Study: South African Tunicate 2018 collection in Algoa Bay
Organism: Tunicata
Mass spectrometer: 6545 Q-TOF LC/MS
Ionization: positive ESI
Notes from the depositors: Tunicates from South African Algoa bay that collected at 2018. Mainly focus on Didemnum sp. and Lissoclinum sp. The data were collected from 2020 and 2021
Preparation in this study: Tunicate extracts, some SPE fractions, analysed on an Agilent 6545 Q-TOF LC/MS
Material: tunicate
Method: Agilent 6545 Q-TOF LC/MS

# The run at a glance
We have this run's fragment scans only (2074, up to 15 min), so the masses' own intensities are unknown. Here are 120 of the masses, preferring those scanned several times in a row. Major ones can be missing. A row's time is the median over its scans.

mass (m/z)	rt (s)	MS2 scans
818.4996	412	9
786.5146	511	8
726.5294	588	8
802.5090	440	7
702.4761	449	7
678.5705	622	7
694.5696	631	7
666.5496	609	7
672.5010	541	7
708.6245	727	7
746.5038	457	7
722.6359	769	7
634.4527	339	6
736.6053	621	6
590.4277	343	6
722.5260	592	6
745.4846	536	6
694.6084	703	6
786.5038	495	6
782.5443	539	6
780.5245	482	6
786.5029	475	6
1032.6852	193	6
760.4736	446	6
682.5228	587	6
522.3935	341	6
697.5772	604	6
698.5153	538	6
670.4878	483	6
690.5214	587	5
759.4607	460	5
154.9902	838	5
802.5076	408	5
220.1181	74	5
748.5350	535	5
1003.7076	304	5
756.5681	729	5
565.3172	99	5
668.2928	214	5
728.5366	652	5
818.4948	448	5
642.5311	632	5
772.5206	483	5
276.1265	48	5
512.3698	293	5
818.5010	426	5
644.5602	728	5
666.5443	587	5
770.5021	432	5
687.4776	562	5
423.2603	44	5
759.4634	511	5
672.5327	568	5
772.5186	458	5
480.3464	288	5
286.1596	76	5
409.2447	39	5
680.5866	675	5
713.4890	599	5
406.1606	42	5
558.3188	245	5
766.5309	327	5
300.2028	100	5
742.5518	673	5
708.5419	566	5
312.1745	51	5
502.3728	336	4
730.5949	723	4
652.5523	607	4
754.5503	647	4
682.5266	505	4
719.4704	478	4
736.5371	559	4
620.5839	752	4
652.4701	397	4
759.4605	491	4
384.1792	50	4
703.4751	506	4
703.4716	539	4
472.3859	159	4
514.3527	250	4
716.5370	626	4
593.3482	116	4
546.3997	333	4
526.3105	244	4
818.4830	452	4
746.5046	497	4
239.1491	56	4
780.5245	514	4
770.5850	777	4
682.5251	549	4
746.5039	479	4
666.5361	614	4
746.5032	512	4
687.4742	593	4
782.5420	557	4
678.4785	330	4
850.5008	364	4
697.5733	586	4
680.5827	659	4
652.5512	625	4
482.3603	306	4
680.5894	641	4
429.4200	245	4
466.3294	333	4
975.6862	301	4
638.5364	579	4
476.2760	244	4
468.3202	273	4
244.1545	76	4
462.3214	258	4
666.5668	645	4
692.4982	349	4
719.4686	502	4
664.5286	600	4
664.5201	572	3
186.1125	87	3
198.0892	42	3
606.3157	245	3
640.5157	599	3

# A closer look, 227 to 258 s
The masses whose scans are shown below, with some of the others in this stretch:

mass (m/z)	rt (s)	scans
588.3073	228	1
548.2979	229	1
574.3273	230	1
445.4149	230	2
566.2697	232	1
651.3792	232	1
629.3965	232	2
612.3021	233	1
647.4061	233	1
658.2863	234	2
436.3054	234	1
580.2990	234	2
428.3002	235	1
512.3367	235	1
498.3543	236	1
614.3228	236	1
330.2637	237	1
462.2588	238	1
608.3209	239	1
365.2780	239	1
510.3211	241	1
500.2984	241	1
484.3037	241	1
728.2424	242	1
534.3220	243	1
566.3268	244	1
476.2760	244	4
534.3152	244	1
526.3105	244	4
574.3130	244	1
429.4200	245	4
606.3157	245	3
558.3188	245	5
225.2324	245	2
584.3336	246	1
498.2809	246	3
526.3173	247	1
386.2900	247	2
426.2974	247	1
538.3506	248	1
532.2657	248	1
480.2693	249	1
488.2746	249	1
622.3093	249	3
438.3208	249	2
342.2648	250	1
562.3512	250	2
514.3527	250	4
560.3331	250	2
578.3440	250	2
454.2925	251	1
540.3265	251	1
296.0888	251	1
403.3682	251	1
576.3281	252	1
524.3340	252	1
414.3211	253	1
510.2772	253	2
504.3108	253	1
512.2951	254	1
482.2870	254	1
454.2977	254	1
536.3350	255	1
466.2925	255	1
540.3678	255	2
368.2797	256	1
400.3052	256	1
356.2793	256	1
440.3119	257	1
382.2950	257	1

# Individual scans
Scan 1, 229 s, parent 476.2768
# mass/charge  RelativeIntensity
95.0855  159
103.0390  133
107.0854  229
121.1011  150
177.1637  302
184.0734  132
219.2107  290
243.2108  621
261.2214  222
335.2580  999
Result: The ion is C23H43NO7P+. (p = 0.98) Class: Glycerophospholipids.

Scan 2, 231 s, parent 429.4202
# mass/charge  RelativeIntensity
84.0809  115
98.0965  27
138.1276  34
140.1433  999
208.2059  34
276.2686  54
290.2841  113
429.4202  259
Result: Likely formula C29H52N2 ([M+H]+, ion C29H53N2+). (p = 0.96).
Chance of each structure for C29H52N2 [M+H]+:
  CC(C)=CCNCCCCN(CC=C(C)C)CC1C(C)=CCC2C(C)(C)CCCC12C (0.43)
  not listed (0.57)

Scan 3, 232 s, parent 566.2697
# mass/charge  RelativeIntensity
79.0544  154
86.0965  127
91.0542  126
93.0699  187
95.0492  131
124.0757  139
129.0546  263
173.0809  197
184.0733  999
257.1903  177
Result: Low-mass fragments fit 93.0699 C7H9+, 91.0542 C7H7+, 86.0965 C5H12N+, 79.0544 C6H7+. Ranked ion formulas (unconfirmed): C25H45NO11P+, score 0.15.

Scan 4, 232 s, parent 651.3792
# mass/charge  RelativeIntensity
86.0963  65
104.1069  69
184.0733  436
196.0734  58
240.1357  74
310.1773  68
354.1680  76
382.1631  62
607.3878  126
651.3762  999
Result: Losses from the precursor: CO2 to 607.3878. Low-mass fragments fit 104.1069 C5H14NO+, 86.0963 C5H12N+. Often a marker: 104.1069 (choline); isomers are possible.

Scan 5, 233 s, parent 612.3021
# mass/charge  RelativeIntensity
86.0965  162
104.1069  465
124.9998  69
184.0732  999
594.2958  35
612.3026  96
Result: Low-mass fragments fit 104.1069 C5H14NO+, 86.0965 C5H12N+. Often a marker: 104.1069 (choline); isomers are possible.

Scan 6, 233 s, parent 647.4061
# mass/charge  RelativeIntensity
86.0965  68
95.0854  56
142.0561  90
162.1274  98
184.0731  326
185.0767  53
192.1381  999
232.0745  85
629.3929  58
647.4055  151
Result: Low-mass fragments fit 162.1274 C11H16N+, 95.0854 C7H11+, 86.0965 C5H12N+.

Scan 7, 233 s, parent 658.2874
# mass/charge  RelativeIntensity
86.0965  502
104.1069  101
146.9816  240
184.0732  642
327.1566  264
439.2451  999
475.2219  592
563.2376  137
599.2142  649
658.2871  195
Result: Losses from the precursor: C3H9N to 599.2142. Low-mass fragments fit 104.1069 C5H14NO+, 86.0965 C5H12N+.

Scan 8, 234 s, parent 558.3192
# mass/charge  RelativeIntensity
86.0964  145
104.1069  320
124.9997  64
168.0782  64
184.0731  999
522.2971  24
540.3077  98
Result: A weak lead: LPC 20:5;O, C28H48NO8P, [M+H]+. (p = 0.67)

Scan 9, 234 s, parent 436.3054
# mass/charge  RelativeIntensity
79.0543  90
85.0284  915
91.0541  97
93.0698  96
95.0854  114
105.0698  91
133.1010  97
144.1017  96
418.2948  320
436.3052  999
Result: Level 3: CAR 18:4;O | C25H41NO5 | [M+H]+.

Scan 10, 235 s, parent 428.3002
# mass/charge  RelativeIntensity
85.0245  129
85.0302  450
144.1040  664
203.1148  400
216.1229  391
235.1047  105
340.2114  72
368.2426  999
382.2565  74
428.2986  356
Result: Best ion formula, uncertain: C23H42NO6+. (p = 0.57)

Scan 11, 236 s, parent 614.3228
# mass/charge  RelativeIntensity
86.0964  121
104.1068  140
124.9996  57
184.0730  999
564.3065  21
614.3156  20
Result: Low-mass fragments fit 104.1068 C5H14NO+, 86.0964 C5H12N+. Ranked ion formulas (unconfirmed): C34H49NO7P+, score 0.12.

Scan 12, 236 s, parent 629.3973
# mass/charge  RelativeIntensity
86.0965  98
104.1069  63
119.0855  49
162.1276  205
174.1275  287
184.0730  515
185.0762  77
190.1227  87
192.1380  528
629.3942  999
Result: Low-mass fragments fit 174.1275 C12H16N+, 162.1276 C11H16N+, 119.0855 C9H11+, 104.1069 C5H14NO+, 86.0965 C5H12N+.

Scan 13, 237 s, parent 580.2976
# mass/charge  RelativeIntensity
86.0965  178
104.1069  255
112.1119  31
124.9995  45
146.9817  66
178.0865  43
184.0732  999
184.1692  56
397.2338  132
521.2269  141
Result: The ion is C28H48NNaO8P+. (p = 0.93) Class: Glycerophospholipids. A better scan would help confirm this.

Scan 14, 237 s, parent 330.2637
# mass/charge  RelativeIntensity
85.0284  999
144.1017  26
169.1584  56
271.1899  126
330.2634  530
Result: CAR 11:0, C18H35NO4, [M+H]+; acylcarnitine by its class-specific fragments.

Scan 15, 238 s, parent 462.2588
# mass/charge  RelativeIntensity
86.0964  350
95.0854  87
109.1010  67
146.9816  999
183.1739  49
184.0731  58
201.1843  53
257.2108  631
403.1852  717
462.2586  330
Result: Losses from the precursor: C3H9N to 403.1852. A weak lead: LPC 12:0, C20H42NO7P, [M+Na]+. (p = 0.52)

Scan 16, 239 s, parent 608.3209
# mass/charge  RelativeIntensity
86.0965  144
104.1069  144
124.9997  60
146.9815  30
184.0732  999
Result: Low-mass fragments fit 104.1069 C5H14NO+, 86.0965 C5H12N+.

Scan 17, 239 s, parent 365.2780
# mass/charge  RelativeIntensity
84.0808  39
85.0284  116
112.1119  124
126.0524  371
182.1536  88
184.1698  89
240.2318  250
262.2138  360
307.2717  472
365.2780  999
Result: [M+Na]+ of C19H38N2O3; probably Lauramidopropyl betaine, CCCCCCCCCCCC(=O)NCCC[N+](C)(C)CC(=O)[O-] or a near isomer. (p = 0.89) Class: Carboxylic acids and derivatives.

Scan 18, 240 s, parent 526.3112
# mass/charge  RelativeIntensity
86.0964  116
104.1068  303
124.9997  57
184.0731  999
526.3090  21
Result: A weak lead: PC 16:0;O, C24H48NO9P, [M+H]+. (p = 0.92)

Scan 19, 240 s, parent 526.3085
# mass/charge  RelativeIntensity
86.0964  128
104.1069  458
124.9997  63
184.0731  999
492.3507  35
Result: Low-mass fragments fit 104.1069 C5H14NO+, 86.0964 C5H12N+. Often a marker: 104.1069 (choline); isomers are possible.

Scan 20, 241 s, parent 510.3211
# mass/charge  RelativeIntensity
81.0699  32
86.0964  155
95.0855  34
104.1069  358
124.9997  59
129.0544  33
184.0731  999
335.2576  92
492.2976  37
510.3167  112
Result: A weak lead: LPC 16:1;O, C24H48NO8P, [M+H]+. (p = 0.91)

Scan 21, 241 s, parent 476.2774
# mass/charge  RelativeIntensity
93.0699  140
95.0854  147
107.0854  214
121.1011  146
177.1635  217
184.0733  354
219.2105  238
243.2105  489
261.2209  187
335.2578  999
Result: The ion is best explained as C23H43NO7P+.

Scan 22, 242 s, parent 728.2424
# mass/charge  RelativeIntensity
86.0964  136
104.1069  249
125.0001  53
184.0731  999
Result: Low-mass fragments fit 104.1069 C5H14NO+, 86.0964 C5H12N+. Often a marker: 104.1069 (choline); isomers are possible.

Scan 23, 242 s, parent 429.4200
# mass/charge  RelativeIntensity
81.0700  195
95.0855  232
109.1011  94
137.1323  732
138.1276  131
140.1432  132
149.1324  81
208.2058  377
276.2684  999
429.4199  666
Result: Tentatively CC(C)=CCNCCCCN(CC=C(C)C)CC1C(C)=CCC2C(C)(C)CCCC12C or a related isomer (C29H52N2, [M+H]+). (p = 0.51).
Chance of each structure for C29H52N2 [M+H]+:
  CC(C)=CCNCCCCN(CC=C(C)C)CC1C(C)=CCC2C(C)(C)CCCC12C (0.19)
  CC(C)=CCCC(C)=CCCC(C)=CCNCCCCNCC=C(C)CCC=C(C)C (in silico) (0.10)
  not listed (0.71)

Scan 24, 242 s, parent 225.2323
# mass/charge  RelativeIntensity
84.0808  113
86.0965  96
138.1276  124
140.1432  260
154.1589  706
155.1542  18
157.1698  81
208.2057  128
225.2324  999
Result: Likely formula C14H28N2 ([M+H]+, ion C14H29N2+). (p = 0.96)

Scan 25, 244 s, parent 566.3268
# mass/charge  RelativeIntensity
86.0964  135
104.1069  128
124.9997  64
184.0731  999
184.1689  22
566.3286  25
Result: A weak lead: PC 22:5, C30H50NO8P, [M+H-H2O]+. (p = 0.51)

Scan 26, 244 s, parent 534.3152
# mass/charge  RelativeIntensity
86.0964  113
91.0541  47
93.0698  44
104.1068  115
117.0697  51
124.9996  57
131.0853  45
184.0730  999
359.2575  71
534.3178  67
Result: A weak lead: PC 18:2, C26H48NO8P, [M+H]+. A better scan would help confirm this. (p = 0.70)

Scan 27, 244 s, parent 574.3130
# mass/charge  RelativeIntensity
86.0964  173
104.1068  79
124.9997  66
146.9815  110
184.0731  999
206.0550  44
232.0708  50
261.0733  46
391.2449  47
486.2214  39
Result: Likely formula C28H48NO9P ([M+H]+, ion C28H49NO9P+). (p = 0.84) Class: Glycerophospholipids.

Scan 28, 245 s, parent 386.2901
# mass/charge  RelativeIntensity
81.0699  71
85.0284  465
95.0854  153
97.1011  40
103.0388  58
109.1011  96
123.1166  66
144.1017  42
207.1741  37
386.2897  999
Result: Fragments are those of a acylcarnitine. Mass fits CAR 14:1;O, C21H39NO5, as [M+H]+.

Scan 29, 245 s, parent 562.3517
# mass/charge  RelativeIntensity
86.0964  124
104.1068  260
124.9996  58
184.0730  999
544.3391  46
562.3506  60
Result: Probably PC 20:2, C28H52NO8P, as [M+H]+. (p = 0.83)

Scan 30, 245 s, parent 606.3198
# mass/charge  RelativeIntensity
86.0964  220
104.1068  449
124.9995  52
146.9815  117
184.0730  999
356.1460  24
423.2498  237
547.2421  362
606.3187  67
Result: Elutes with scan 29, and together they fit one molecule, C28H52NO8P, as [M+H]+ there and [M+2Na-H]+ here. Going by this scan only: The ion is C30H50NNaO8P+. (p = 0.91) Class: Glycerophospholipids. A better scan would help confirm this.

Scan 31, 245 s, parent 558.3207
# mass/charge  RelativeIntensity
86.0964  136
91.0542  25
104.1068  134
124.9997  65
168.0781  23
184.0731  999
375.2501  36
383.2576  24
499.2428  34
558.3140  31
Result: Best ion formula, uncertain: C26H50NNaO8P+. (p = 0.79) Class: Glycerophospholipids.

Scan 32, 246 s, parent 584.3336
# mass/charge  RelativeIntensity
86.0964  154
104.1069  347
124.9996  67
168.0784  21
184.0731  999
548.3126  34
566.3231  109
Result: Appears at about the same time as scan 29, and together they fit one molecule, C28H52NO8P, as [M+H]+ there and [M+Na]+ here. So this ion is probably C28H52NNaO8P+.

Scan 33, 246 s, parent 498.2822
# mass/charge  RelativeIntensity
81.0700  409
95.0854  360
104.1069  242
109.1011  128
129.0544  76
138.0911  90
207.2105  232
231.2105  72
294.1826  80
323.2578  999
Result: A weak lead: PC 14:0;O, C22H44NO9P, [M+H]+. A better scan would help confirm this. (p = 0.59)

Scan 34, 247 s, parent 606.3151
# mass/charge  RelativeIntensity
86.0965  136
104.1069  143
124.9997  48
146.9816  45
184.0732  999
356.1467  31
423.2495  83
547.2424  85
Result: Comes out with scan 29, and the two masses fit one molecule, C28H52NO8P, as [M+H]+ there and [M+2Na-H]+ here. Without that clue: The ion is C30H50NNaO8P+. (p = 0.92) Class: Glycerophospholipids. A better scan would help confirm this.

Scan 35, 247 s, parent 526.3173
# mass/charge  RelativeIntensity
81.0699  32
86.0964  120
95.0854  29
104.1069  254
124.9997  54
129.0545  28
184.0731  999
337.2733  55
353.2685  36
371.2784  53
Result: A weak lead: PC 16:0;O, C24H48NO9P, [M+H]+. (p = 0.93)

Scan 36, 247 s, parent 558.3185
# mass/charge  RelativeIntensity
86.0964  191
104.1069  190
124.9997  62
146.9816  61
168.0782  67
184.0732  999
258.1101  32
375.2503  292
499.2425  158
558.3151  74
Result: Losses from the precursor: C3H9N to 499.2425. Best ion formula, uncertain: C26H50NNaO8P+. (p = 0.79) Class: Glycerophospholipids.

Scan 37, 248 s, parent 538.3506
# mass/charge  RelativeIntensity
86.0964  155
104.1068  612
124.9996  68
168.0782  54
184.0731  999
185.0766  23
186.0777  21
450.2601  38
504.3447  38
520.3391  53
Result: Lipid LPC 18:1;O (C26H52NO8P, [M+H]+); chains and positions are not fixed. (p = 0.91)

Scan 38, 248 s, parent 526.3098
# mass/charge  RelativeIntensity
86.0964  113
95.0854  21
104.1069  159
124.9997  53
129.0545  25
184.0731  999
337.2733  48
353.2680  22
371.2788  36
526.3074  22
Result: A weak lead: PC 16:0;O, C24H48NO9P, [M+H]+. (p = 0.95)

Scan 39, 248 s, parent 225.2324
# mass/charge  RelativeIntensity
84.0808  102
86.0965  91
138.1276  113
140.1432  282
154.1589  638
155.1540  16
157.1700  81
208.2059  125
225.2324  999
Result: Likely formula C14H28N2 ([M+H]+, ion C14H29N2+). (p = 0.96)

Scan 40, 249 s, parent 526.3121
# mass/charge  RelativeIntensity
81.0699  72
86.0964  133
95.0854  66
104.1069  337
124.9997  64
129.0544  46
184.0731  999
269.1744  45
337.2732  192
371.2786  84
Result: A weak lead: PC 16:0;O, C24H48NO9P, [M+H]+. (p = 0.89)

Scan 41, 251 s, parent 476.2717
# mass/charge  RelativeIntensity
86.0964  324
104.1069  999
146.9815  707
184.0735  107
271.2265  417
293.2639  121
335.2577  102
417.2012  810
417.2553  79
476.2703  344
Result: The ion is C21H44NNaO7P+. (p = 0.93) Class: Glycerophospholipids.

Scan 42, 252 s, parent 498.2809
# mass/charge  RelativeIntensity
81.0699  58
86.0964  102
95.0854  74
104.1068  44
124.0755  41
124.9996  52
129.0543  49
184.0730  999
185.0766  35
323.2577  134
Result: A weak lead: PC 14:0;O, C22H44NO9P, [M+H]+. (p = 0.65)

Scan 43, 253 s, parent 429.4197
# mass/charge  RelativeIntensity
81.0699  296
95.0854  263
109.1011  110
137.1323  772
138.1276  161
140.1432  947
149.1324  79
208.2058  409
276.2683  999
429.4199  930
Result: Tentatively CC(C)=CCNCCCCN(CC=C(C)C)CC1C(C)=CCC2C(C)(C)CCCC12C or a related isomer (C29H52N2, [M+H]+). (p = 0.51).
Chance of each structure for C29H52N2 [M+H]+:
  CC(C)=CCNCCCCN(CC=C(C)C)CC1C(C)=CCC2C(C)(C)CCCC12C (0.19)
  CC(C)=CCCC(C)=CCCC(C)=CCNCCCCNCC=C(C)CCC=C(C)C (in silico) (0.10)
  not listed (0.71)

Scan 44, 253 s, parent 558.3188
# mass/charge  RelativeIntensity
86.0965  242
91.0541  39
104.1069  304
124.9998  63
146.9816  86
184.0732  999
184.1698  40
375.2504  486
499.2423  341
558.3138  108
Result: Best ion formula, uncertain: C26H50NNaO8P+. (p = 0.79) Class: Glycerophospholipids.

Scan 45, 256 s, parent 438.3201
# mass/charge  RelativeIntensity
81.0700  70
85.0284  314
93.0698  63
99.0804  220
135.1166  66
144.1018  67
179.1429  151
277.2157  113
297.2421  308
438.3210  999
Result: [M+H]+ of CAR 18:3;O, C25H43NO5 (rule-based lipid annotation).

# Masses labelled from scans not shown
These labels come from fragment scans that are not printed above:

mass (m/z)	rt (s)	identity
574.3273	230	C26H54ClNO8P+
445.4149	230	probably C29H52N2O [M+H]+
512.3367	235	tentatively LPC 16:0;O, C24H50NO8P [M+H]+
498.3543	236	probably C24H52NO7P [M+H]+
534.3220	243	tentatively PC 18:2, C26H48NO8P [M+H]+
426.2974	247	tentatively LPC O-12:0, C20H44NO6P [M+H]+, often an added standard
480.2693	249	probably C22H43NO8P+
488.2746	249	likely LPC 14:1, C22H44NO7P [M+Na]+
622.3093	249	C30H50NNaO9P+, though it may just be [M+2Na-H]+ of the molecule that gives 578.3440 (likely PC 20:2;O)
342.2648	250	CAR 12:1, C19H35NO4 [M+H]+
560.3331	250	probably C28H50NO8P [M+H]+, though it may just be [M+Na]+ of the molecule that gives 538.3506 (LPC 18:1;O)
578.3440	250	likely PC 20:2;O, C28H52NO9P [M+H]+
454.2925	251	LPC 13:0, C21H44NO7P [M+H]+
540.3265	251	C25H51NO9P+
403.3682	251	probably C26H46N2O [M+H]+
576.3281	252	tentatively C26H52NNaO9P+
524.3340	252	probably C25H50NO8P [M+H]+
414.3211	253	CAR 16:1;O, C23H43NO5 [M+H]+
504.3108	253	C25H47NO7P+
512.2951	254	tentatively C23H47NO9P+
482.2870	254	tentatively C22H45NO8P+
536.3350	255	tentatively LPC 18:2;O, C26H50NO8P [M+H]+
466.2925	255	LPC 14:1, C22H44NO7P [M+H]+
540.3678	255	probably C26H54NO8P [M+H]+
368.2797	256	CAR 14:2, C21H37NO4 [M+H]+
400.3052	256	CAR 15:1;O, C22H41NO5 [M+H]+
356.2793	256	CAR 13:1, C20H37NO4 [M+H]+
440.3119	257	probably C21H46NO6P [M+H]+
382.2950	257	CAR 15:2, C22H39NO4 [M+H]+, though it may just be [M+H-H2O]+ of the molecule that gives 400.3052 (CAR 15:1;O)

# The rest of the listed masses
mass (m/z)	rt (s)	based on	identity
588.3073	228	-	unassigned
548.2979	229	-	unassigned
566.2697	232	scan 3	unassigned
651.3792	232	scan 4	unassigned
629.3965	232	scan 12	unassigned
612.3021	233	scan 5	unassigned
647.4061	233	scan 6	unassigned
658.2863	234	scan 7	unassigned
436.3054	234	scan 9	CAR 18:4;O, C25H41NO5 [M+H]+
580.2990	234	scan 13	probably C28H48NNaO8P+
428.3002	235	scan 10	tentatively C23H42NO6+
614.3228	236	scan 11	unassigned
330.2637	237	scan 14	CAR 11:0, C18H35NO4 [M+H]+
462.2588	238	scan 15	tentatively LPC 12:0, C20H42NO7P [M+Na]+, often an added standard
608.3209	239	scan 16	unassigned
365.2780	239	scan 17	likely Lauramidopropyl betaine or an isomer, C19H38N2O3 [M+Na]+, usually a lab contaminant
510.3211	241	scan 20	tentatively LPC 16:1;O, C24H48NO8P [M+H]+
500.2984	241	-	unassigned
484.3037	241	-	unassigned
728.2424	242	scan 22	unassigned
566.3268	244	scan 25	tentatively PC 22:5, C30H50NO8P [M+H-H2O]+
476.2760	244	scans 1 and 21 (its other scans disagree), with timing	C23H43NO7P+, though it may just be [M+K]+ of the molecule that gives 438.3208 (CAR 18:3;O)
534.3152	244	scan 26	tentatively PC 18:2, C26H48NO8P [M+H]+
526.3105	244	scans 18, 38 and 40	tentatively PC 16:0;O, C24H48NO9P [M+H]+
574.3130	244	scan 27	probably C28H48NO9P [M+H]+
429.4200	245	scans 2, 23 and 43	tentatively CC(C)=CCNCCCCN(CC=C(C)C)CC1C(C)=CCC2C(C)(C)CCCC12C or an isomer, C29H52N2 [M+H]+
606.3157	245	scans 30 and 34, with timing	probably C30H50NNaO8P+, though it may just be [M+2Na-H]+ of the molecule that gives 562.3512 (likely PC 20:2)
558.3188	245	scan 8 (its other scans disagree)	tentatively LPC 20:5;O, C28H48NO8P [M+H]+
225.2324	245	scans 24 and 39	probably C14H28N2 [M+H]+
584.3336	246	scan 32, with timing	probably [M+Na]+ of the molecule that gives 562.3512 (likely PC 20:2)
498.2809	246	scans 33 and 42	tentatively PC 14:0;O, C22H44NO9P [M+H]+
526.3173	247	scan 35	tentatively PC 16:0;O, C24H48NO9P [M+H]+
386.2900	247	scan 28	CAR 14:1;O, C21H39NO5 [M+H]+
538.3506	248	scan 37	LPC 18:1;O, C26H52NO8P [M+H]+
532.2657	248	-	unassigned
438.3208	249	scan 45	CAR 18:3;O, C25H43NO5 [M+H]+
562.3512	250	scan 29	likely PC 20:2, C28H52NO8P [M+H]+
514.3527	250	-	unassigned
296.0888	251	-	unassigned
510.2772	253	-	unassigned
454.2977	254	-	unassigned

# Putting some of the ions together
- At 250 s, 2 masses probably come from one molecule, likely PC 20:2 (C28H52NO8P): 562.3512 [M+H]+ and 584.3336 [M+Na]+.